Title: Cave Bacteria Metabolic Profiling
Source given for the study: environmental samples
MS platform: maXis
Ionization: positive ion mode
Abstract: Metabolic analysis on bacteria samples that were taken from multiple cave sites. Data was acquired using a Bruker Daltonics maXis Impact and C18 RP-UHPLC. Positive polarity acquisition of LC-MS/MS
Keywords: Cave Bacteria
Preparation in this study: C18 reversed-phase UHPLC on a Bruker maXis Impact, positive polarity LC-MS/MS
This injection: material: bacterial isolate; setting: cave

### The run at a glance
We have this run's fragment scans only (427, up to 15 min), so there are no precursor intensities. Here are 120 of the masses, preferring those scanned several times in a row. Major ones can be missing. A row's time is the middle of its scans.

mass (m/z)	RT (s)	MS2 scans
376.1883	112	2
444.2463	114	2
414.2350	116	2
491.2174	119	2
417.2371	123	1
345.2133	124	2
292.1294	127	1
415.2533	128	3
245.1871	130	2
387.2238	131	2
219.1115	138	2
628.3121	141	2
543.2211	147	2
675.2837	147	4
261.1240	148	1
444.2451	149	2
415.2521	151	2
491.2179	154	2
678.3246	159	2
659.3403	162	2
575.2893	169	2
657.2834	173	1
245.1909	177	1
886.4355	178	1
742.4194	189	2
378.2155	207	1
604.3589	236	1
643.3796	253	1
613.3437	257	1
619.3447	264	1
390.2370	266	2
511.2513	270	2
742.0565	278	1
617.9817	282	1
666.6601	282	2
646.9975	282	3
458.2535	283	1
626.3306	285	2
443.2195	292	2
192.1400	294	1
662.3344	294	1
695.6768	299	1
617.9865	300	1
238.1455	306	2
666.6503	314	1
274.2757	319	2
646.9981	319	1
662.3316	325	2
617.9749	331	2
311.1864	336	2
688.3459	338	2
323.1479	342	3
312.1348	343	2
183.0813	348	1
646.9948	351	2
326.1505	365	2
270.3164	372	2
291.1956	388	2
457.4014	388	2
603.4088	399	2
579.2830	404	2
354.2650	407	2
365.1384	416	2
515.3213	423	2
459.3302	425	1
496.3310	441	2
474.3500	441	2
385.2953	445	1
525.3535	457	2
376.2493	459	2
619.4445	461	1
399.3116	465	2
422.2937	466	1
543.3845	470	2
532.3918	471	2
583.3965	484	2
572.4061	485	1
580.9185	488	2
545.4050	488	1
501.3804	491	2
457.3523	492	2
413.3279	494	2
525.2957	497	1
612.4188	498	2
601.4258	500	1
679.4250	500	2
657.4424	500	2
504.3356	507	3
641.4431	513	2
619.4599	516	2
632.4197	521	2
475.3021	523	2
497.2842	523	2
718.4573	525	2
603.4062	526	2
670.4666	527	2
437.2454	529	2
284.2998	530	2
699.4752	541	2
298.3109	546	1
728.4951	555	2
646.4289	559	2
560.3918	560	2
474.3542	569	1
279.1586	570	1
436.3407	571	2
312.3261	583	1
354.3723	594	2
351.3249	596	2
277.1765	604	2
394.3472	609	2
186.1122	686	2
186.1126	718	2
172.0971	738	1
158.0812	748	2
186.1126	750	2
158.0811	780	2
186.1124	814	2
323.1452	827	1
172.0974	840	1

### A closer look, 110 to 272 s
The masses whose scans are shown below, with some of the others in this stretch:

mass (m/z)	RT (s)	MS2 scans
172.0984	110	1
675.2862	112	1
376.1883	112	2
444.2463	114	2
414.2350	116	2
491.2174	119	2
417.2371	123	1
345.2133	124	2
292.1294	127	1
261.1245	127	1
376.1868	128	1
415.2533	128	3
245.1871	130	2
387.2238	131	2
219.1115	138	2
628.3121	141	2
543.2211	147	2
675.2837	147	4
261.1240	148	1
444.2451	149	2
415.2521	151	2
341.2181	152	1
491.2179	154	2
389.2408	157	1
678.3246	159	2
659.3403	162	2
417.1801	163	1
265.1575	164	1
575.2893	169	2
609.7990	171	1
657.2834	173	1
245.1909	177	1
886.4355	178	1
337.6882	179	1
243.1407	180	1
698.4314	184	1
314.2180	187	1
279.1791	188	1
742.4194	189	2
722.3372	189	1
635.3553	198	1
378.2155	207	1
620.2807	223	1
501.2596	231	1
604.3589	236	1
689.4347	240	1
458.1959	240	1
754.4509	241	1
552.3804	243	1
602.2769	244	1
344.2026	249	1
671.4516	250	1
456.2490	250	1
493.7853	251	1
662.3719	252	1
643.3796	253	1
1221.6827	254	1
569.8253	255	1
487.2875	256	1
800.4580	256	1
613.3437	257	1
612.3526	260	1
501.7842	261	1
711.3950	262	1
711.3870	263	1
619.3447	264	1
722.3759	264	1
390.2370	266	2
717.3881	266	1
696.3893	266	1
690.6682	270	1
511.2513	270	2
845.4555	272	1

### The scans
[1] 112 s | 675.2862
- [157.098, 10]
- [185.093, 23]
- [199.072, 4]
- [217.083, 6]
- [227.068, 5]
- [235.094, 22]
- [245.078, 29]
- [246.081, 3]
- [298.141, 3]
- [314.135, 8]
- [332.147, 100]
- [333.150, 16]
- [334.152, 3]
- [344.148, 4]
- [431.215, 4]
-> Ion C27H43N6O14+, likely [M+H]+ of C27H42N6O14; structure open. Confidence 0.99. Class: Polypeptides.
Fragment ions:
  157.098 C7H13N2O2+
  185.093 C8H13N2O3+

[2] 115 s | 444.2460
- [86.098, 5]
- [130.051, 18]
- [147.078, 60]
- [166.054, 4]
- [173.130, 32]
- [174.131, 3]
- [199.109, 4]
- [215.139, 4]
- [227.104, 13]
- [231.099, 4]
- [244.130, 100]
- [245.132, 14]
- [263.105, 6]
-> Ion C19H34N5O7+, likely [M+H]+ of C19H33N5O7; structure open. Confidence 0.99.
Fragment ions:
  86.098 C5H12N+
  130.051 C5H8NO3+
  147.078 C5H11N2O3+
  173.130 C8H17N2O2+
  199.109 C9H15N2O3+
  227.104 C10H15N2O4+
  244.130 C10H18N3O4+
Possible structures for C19H33N5O7 [M+H]+ (probability):
  CCC(C)C(NC(=O)C(N)CO)C(=O)N1CCCC1C(=O)NC(CCC(N)=O)C(=O)O (in silico), p=0.13
  CC(C)CC(NC(=O)C(N)CO)C(=O)N1CCCC1C(=O)NC(CCC(N)=O)C(=O)O (in silico), p=0.06
  not listed, p=0.81

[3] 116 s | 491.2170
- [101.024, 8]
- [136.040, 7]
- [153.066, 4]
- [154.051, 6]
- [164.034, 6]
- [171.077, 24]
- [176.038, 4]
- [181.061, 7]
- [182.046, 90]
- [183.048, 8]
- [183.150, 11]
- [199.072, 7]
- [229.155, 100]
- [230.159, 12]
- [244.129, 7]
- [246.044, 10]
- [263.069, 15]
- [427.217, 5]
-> Ion C20H35N4O8S+, likely [M+H]+ of C20H34N4O8S; structure open. Confidence 0.98. Class: Polypeptides.
Fragment ions:
  101.024 C4H5O3+
  136.040 C7H6NO2+
  153.066 C7H9N2O2+
  154.051 C7H8NO3+
  164.034 C8H6NO3+
  171.077 C7H11N2O3+
  176.038 C6H10NO3S+
  181.061 C8H9N2O3+
  182.046 C8H8NO4+
  183.150 C10H19N2O+
  199.072 C8H11N2O4+
  229.155 C11H21N2O3+
  244.129 C10H18N3O4+
  246.044 C9H12NO5S+
  427.217 C19H31N4O7+ (CH4OS lost)

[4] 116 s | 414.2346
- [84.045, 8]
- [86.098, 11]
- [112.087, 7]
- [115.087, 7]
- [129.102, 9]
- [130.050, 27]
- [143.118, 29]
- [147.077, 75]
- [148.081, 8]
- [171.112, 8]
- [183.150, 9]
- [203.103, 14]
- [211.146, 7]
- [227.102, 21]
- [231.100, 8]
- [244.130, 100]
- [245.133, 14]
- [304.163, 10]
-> Ion C18H32N5O6+, likely [M+H]+ of C18H31N5O6; structure open. Confidence 0.92. Class: Polypeptides.
Fragment ions:
  84.045 C4H6NO+
  86.098 C5H12N+
  112.087 C5H10N3+
  115.087 C5H11N2O+
  129.102 C6H13N2O+
  130.050 C5H8NO3+
  143.118 C7H15N2O+
  147.077 C5H11N2O3+
  183.150 C10H19N2O+
  203.103 C8H15N2O4+
  227.102 C10H15N2O4+
  231.100 C9H15N2O5+
  244.130 C10H18N3O4+

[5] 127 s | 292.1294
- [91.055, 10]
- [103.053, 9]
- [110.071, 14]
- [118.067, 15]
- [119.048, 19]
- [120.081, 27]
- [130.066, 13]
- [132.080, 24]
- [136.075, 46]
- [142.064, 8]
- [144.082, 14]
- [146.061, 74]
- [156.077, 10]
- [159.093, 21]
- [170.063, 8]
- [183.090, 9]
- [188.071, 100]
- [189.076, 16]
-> The ion is C14H18N3O4+. Confidence 0.99. Class: Carboxylic acids and derivatives.
Fragment ions:
  91.055 C7H7+
  103.053 C8H7+
  110.071 C5H8N3+
  119.048 C8H7O+
  120.081 C8H10N+
  130.066 C9H8N+
  132.080 C9H10N+
  136.075 C8H10NO+
  142.064 C10H8N+
  144.082 C10H10N+
  146.061 C9H8NO+
  156.077 C6H10N3O2+
  159.093 C10H11N2+
  188.071 C11H10NO2+

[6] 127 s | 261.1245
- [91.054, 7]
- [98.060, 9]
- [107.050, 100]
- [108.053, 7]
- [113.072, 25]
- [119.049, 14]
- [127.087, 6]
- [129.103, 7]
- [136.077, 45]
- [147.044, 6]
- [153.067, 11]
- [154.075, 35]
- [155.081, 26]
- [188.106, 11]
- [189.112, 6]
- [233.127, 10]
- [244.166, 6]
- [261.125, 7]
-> C14H16N2O3, [M+H]+: cyclo(tyrosyl-prolyl) or an isomer (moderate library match). O=C1NC(Cc2ccc(O)cc2)C(=O)N2CCCC12. Compound class: Organic acids and derivatives / Carboxylic acids and derivatives.
Fragment ions:
  91.054 C7H7+
  98.060 C5H8NO+
  107.050 C7H7O+
  113.072 C5H9N2O+
  119.049 C8H7O+
  127.087 C6H11N2O+
  136.077 C8H10NO+
  147.044 C9H7O2+
  153.067 C7H9N2O2+
  155.081 C7H11N2O2+
  188.106 C12H14NO+ (C2H3NO2 lost)
  233.127 C13H17N2O2+ (CO lost)
  261.125 precursor

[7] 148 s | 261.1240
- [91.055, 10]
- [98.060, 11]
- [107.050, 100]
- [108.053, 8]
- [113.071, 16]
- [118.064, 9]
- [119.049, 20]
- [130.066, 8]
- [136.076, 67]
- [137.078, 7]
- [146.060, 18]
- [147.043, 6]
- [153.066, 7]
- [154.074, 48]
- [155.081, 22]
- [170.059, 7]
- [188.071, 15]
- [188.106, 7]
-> C14H16N2O3, [M+H]+: cyclo(tyrosyl-prolyl) or an isomer (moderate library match). c1(O)ccc(CC2NC(=O)C3CCCN3C2=O)cc1. (Carboxylic acids and derivatives).
Fragment ions:
  91.055 C7H7+
  98.060 C5H8NO+
  107.050 C7H7O+
  113.071 C5H9N2O+
  118.064 C8H8N+
  119.049 C8H7O+
  136.076 C8H10NO+
  147.043 C9H7O2+
  153.066 C7H9N2O2+
  155.081 C7H11N2O2+
  188.106 C12H14NO+ (C2H3NO2 lost)

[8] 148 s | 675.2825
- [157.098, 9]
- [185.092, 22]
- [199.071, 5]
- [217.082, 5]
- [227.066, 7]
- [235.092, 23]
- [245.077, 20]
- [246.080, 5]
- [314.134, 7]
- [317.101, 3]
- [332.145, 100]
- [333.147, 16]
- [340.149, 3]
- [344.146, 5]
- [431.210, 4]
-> Ion C27H43N6O14+, likely [M+H]+ of C27H42N6O14; structure open. Confidence 0.98. Class: Polypeptides.
Fragment ions:
  157.098 C7H13N2O2+
  185.092 C8H13N2O3+

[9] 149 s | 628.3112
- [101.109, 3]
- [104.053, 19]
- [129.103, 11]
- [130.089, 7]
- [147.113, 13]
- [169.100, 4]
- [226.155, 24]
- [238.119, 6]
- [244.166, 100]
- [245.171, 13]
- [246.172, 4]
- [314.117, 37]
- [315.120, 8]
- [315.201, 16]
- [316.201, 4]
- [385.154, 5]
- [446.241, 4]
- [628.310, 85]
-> Ion C27H46N7O8S+, likely [M+H]+ of C27H45N7O8S; structure open. Confidence 0.94. Class: Polypeptides.
Fragment ions:
  104.053 C4H10NS+
  129.103 C6H13N2O+
  147.113 C6H15N2O2+
  226.155 C11H20N3O2+
  238.119 C11H16N3O3+
  244.166 C11H22N3O3+
  628.310 precursor
Possible structures for C27H45N7O8S [M+H]+ (probability):
  CSCCC(NC(=O)C(C)NC(=O)C1CCC(=O)N1)C(=O)NC(C)C(=O)N1CCCC1C(=O)NC(CCCCN)C(=O)O (in silico), p=0.20
  not listed, p=0.80

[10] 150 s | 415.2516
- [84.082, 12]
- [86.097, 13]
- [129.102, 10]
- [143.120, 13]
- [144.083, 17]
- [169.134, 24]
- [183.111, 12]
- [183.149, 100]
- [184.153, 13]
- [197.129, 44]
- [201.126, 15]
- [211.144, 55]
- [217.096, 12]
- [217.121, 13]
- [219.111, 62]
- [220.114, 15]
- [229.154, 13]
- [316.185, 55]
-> Ion C19H35N4O6+, likely [M+H]+ of C19H34N4O6; structure open. Confidence 0.96. Class: Polypeptides.
Fragment ions:
  84.082 C5H10N+
  86.097 C5H12N+
  129.102 C6H13N2O+
  144.083 C10H10N+
  169.134 C9H17N2O+
  183.149 C10H19N2O+
  197.129 C10H17N2O2+
  211.144 C11H19N2O2+
  217.121 C14H17O2+
  229.154 C11H21N2O3+
  316.185 C14H26N3O5+ (C5H9NO lost)

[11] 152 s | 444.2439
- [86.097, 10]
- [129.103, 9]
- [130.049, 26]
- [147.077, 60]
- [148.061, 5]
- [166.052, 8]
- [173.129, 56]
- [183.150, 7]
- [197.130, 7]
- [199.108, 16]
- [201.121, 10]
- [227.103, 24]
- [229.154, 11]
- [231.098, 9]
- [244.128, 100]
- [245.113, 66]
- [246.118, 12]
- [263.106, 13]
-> Ion C19H34N5O7+, likely [M+H]+ of C19H33N5O7; structure open. Confidence 0.96.
Fragment ions:
  86.097 C5H12N+
  129.103 C6H13N2O+
  130.049 C5H8NO3+
  147.077 C5H11N2O3+
  173.129 C8H17N2O2+
  183.150 C10H19N2O+
  197.130 C10H17N2O2+
  199.108 C9H15N2O3+
  227.103 C10H15N2O4+
  229.154 C11H21N2O3+
  231.098 C9H15N2O5+
  244.128 C10H18N3O4+
  245.113 C10H17N2O5+

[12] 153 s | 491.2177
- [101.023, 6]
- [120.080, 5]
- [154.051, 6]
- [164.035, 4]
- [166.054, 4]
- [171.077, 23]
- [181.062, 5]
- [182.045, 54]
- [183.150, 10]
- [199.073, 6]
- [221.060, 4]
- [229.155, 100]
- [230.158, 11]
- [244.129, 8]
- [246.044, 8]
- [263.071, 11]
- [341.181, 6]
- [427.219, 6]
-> Ion C20H35N4O8S+, likely [M+H]+ of C20H34N4O8S; structure open. Confidence 0.97. Class: Polypeptides.
Fragment ions:
  101.023 C4H5O3+
  120.080 C8H10N+
  164.035 C8H6NO3+
  166.054 C5H12NO3S+
  171.077 C7H11N2O3+
  181.062 C8H9N2O3+
  182.045 C8H8NO4+
  183.150 C10H19N2O+
  229.155 C11H21N2O3+
  244.129 C10H18N3O4+
  246.044 C9H12NO5S+

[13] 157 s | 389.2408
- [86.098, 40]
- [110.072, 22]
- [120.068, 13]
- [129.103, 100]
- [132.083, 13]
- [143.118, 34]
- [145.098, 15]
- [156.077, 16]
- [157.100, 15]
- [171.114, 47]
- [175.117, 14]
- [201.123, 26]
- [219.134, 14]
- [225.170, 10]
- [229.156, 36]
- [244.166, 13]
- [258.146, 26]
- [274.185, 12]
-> Ion C17H33N4O6+, likely [M+H]+ of C17H32N4O6; structure open. Confidence 0.94. Class: Polypeptides.
Fragment ions:
  86.098 C5H12N+
  110.072 C5H8N3+
  129.103 C6H13N2O+
  143.118 C7H15N2O+
  145.098 C6H13N2O2+
  156.077 C6H10N3O2+
  157.100 C12H13+
  171.114 C8H15N2O2+
  175.117 C6H15N4O2+
  201.123 C9H17N2O3+
  219.134 C9H19N2O4+
  225.170 C11H21N4O+
  229.156 C11H21N2O3+
  244.166 C11H22N3O3+
  258.146 C11H20N3O4+
Possible structures for C17H32N4O6 [M+H]+ (probability):
  CC(C)CC(N)C(=O)NCC(=O)NC(C(=O)NC(C(=O)O)C(C)O)C(C)C (in silico), p=0.07
  CCC(C)C(N)C(=O)NCC(=O)NC(C(=O)NC(C(=O)O)C(C)O)C(C)C (in silico), p=0.06
  not listed, p=0.87

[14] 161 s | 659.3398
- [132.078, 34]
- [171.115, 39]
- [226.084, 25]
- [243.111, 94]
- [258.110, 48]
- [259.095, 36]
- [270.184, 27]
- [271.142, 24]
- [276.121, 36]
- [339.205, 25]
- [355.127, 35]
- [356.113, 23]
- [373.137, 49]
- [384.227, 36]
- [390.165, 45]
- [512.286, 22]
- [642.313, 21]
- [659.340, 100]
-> Ion C27H47N8O11+, likely [M+H]+ of C27H46N8O11; structure open. Confidence 0.97. Class: Polypeptides.
Fragment ions:
  132.078 C4H10N3O2+
  171.115 C8H15N2O2+
  373.137 C14H21N4O8+
  642.313 C27H44N7O11+ (NH3 lost)
  659.340 precursor

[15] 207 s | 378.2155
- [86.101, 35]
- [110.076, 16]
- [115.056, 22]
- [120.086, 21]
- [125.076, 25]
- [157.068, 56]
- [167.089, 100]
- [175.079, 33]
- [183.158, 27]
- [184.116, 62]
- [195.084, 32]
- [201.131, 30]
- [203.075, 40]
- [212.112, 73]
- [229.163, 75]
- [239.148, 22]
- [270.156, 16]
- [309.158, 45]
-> Ion formula probably C17H32NO8+. This spectrum alone may not be enough to confirm it. Some main peaks are unassigned, so the spectrum may be mixed.

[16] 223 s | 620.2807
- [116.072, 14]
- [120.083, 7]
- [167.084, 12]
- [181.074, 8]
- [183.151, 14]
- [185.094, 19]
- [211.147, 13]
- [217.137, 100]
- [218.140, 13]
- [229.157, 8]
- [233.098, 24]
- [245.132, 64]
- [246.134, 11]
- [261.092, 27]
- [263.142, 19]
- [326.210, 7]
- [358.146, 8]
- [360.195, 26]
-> Ion C29H42N5O8S+, likely [M+H]+ of C29H41N5O8S; structure open. Confidence 0.95. Class: Polypeptides.
Fragment ions:
  116.072 C5H10NO2+
  183.151 C10H19N2O+
  185.094 C8H13N2O3+
  217.137 C10H21N2OS+
Possible structures for C29H41N5O8S [M+H]+ (probability):
  CSCCC(NC(=O)C(N)CCC(=O)O)C(=O)N1CCCC1C(=O)NC(Cc1ccccc1)C(=O)N1CCCC1C(=O)O (in silico), p=0.23
  not listed, p=0.77

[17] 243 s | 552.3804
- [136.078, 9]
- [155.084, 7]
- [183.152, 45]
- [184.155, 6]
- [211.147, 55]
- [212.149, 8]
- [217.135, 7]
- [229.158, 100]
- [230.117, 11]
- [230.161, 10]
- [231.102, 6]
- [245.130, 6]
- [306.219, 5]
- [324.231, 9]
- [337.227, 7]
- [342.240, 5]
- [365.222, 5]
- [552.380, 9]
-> Ion C28H50N5O6+, likely [M+H]+ of C28H49N5O6; structure open. Confidence 0.90.
Fragment ions:
  136.078 C8H10NO+
  155.084 C12H11+
  217.135 C13H17N2O+
  229.158 C16H21O+
  230.117 C14H16NO2+
  231.102 C14H15O3+
  245.130 C14H17N2O2+
  306.219 C17H28N3O2+
  324.231 C17H30N3O3+
  337.227 C17H29N4O3+
  365.222 C18H29N4O4+
  552.380 precursor
Possible structures for C28H49N5O6 [M+H]+ (probability):
  CC(C)CC(N)C(=O)N1CCCC1C(=O)NC(CC(C)C)C(=O)N1CCCC1C(=O)NC(CC(C)C)C(=O)O, p=0.11
  CCC(C)C(N)C(=O)N1CCCC1C(=O)NC(C(=O)N1CCCC1C(=O)NC(C(=O)O)C(C)CC)C(C)CC (in silico), p=0.04
  not listed, p=0.85

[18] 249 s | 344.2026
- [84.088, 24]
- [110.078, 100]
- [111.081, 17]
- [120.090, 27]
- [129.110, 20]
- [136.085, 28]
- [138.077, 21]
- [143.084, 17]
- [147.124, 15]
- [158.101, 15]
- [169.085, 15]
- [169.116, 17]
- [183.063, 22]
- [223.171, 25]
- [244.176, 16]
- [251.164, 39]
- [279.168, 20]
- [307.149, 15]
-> Fragments with one fitting formula: 147.124 C5H15N4O+. No confident formula. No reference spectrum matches.

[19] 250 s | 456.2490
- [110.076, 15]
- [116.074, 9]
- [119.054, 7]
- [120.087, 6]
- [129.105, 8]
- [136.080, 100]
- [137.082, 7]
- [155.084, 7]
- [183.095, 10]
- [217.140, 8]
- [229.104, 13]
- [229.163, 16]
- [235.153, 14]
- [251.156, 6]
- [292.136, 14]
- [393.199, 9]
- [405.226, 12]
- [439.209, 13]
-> Ion formula probably C25H34N3O5+. This ion alone may not settle the call. Some main peaks are unassigned, so the spectrum may be mixed.

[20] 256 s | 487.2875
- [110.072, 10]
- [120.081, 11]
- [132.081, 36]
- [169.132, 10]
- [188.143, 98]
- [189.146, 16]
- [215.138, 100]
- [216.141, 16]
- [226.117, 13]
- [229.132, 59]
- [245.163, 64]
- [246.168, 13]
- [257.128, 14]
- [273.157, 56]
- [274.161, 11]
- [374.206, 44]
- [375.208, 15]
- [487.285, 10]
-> Ion C26H39N4O5+, likely [M+H]+ of C26H38N4O5; structure open. Confidence 0.76.
Fragment ions:
  110.072 C5H8N3+
  120.081 C8H10N+
  132.081 C9H10N+
  169.132 C9H17N2O+
  188.143 C13H18N+
  215.138 C10H19N2O3+
  226.117 C10H16N3O3+
  374.206 C20H28N3O4+

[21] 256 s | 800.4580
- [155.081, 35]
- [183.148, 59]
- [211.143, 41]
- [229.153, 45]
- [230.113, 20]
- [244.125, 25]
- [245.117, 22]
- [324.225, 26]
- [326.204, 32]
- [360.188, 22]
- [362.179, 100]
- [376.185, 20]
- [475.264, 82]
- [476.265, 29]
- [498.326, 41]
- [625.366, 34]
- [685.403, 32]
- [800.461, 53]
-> Ion formula probably C39H62N9O9+. Confidence 0.51.

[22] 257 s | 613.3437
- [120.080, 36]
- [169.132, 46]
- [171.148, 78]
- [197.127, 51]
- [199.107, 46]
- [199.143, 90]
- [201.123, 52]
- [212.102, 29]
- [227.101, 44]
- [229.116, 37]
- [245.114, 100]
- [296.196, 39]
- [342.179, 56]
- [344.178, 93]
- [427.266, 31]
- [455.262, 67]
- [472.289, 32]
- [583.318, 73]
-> No confident formula. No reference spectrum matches.

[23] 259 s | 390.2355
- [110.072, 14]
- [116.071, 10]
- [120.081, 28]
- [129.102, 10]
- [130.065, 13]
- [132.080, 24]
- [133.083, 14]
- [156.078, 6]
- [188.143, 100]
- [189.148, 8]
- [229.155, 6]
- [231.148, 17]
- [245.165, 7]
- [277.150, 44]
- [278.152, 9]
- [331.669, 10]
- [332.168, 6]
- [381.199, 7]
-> Ion formula probably C21H32N3O4+. Confidence 0.78.
Fragment ions:
  110.072 C5H8N3+
  116.071 C5H10NO2+
  120.081 C8H10N+
  129.102 C6H13N2O+
  130.065 C9H8N+
  132.080 C9H10N+
  156.078 C6H10N3O2+
  188.143 C13H18N+
  229.155 C11H21N2O3+
  231.148 C14H19N2O+
  245.165 C15H21N2O+

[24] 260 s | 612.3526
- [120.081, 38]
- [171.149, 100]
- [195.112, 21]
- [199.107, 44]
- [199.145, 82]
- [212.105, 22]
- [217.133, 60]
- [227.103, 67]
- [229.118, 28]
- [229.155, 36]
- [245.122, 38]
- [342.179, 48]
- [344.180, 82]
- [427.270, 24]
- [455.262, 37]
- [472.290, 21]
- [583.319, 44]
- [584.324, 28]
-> Neutral losses: C2H4 to 584.324. No confident formula. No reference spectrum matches.

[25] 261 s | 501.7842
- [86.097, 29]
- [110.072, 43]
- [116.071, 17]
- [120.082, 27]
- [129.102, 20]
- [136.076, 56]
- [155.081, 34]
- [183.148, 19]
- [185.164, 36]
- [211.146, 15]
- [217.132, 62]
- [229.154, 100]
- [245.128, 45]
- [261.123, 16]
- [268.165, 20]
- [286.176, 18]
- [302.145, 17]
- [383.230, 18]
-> Fragments with one fitting formula: 116.071 C5H10NO2+, 86.097 C5H12N+. Often a marker: 86.097 (leucine or isoleucine immonium); isomers are possible. No confident formula. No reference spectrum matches.

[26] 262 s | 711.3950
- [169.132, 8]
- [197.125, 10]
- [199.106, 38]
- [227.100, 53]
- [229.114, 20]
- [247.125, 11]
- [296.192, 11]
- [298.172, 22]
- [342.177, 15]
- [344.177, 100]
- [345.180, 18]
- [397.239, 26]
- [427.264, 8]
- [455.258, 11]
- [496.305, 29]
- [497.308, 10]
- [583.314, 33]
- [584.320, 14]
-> No confident formula. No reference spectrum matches.

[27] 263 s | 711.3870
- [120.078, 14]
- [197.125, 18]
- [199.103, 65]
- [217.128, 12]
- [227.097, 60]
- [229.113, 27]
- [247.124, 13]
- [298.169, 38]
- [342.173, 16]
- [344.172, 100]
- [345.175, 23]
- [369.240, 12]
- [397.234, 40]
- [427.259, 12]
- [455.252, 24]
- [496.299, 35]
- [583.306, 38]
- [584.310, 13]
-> No confident formula. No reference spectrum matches.

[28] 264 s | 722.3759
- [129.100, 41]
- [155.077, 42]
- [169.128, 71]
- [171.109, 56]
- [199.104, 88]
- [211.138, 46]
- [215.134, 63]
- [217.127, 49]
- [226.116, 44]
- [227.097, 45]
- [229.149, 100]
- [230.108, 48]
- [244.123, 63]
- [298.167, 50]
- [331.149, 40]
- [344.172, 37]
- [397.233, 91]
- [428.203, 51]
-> Ion formula probably C36H53N5NaO9+. This ion alone may not settle the call. Confidence 0.54.
Fragment ions:
  217.127 C6H18N4NaO3+
  227.097 C5H15N4O6+
  244.123 C5H18N5O6+

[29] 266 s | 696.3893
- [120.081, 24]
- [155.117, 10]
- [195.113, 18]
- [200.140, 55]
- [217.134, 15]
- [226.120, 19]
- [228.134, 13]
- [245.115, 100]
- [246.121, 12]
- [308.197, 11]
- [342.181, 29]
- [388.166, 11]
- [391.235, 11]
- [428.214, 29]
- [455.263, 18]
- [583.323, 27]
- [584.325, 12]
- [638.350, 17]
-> Fragments with one fitting formula: 120.081 C8H10N+. Often a marker: 120.081 (phenylalanine immonium); isomers are possible. No confident formula. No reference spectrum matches.

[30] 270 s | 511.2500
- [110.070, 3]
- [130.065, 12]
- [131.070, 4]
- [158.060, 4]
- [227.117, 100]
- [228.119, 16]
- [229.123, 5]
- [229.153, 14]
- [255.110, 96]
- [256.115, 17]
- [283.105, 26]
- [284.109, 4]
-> Ion C27H35N4O6+, likely [M+H]+ of C27H34N4O6; structure open. This scan alone may not settle the call. Confidence 0.89.
Fragment ions:
  130.065 C9H8N+
  158.060 C10H8NO+
  229.153 C11H21N2O3+

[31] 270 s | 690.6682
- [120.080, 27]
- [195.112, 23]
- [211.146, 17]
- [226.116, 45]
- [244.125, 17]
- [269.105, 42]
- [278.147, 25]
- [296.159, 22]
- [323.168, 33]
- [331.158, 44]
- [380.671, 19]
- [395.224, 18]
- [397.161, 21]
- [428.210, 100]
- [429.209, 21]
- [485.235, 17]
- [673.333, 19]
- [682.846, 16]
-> No confident formula. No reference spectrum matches.

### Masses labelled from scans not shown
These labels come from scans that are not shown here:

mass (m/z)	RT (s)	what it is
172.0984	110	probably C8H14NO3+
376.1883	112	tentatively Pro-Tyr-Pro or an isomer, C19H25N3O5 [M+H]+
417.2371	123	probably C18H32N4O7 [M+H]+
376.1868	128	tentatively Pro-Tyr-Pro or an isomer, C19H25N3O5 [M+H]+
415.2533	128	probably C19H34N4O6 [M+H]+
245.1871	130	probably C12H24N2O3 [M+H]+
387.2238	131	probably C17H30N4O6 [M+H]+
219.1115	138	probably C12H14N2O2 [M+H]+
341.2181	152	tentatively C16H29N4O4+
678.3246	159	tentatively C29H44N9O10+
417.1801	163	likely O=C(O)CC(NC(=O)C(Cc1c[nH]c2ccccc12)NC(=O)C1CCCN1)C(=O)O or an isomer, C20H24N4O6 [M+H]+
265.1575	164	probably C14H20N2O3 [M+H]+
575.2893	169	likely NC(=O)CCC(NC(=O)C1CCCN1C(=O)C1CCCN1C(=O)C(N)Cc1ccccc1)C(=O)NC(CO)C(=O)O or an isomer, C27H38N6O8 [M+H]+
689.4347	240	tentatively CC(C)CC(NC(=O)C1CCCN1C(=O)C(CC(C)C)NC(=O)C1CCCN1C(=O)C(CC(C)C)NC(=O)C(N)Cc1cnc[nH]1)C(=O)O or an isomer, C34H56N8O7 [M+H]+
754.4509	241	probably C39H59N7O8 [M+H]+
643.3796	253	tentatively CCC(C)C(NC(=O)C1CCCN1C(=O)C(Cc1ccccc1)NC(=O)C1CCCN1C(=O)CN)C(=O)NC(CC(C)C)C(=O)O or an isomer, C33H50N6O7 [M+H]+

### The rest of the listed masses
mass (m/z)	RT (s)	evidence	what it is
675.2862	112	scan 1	probably C27H42N6O14 [M+H]+
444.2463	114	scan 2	probably C19H33N5O7 [M+H]+
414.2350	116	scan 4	probably C18H31N5O6 [M+H]+
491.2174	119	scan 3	probably C20H34N4O8S [M+H]+
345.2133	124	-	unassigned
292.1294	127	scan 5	C14H18N3O4+
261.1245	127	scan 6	tentatively cyclo(tyrosyl-prolyl) or an isomer, C14H16N2O3 [M+H]+
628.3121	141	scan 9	probably C27H45N7O8S [M+H]+
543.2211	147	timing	probably [2M+Na]+ of the molecule that gives 261.1240 (tentatively cyclo(tyrosyl-prolyl) or an isomer)
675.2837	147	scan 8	probably C27H42N6O14 [M+H]+
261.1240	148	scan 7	tentatively cyclo(tyrosyl-prolyl) or an isomer, C14H16N2O3 [M+H]+
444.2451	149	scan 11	probably C19H33N5O7 [M+H]+
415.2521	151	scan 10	probably C19H34N4O6 [M+H]+
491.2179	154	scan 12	probably C20H34N4O8S [M+H]+
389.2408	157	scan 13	probably C17H32N4O6 [M+H]+
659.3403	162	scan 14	probably C27H46N8O11 [M+H]+
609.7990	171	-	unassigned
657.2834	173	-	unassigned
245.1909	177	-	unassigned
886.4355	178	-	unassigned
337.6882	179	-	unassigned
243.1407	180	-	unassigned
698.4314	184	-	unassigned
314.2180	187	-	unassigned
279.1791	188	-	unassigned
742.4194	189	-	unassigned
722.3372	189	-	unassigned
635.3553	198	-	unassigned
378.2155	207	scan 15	tentatively C17H32NO8+ (the spectrum may be mixed)
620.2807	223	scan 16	probably C29H41N5O8S [M+H]+
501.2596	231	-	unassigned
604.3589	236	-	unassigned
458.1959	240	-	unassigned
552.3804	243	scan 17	probably C28H49N5O6 [M+H]+
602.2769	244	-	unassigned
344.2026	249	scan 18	unassigned
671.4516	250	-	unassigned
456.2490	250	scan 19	tentatively C25H34N3O5+ (the spectrum may be mixed)
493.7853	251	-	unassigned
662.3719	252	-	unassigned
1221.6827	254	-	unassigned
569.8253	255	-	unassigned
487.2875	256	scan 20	probably C26H38N4O5 [M+H]+
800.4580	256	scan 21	tentatively C39H62N9O9+
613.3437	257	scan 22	unassigned
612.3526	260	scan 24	unassigned
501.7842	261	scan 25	unassigned
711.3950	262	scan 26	unassigned
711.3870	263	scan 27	unassigned
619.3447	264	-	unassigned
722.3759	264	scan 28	tentatively C36H53N5NaO9+
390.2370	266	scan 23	tentatively C21H32N3O4+
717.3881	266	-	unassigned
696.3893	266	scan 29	unassigned
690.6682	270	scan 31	unassigned
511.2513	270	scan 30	probably C27H34N4O6 [M+H]+
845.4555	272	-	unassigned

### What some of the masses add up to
- At 148 s, 2 masses probably come from one molecule, tentatively cyclo(tyrosyl-prolyl) or an isomer (C14H16N2O3): 261.1240 [M+H]+ and 543.2211 [2M+Na]+.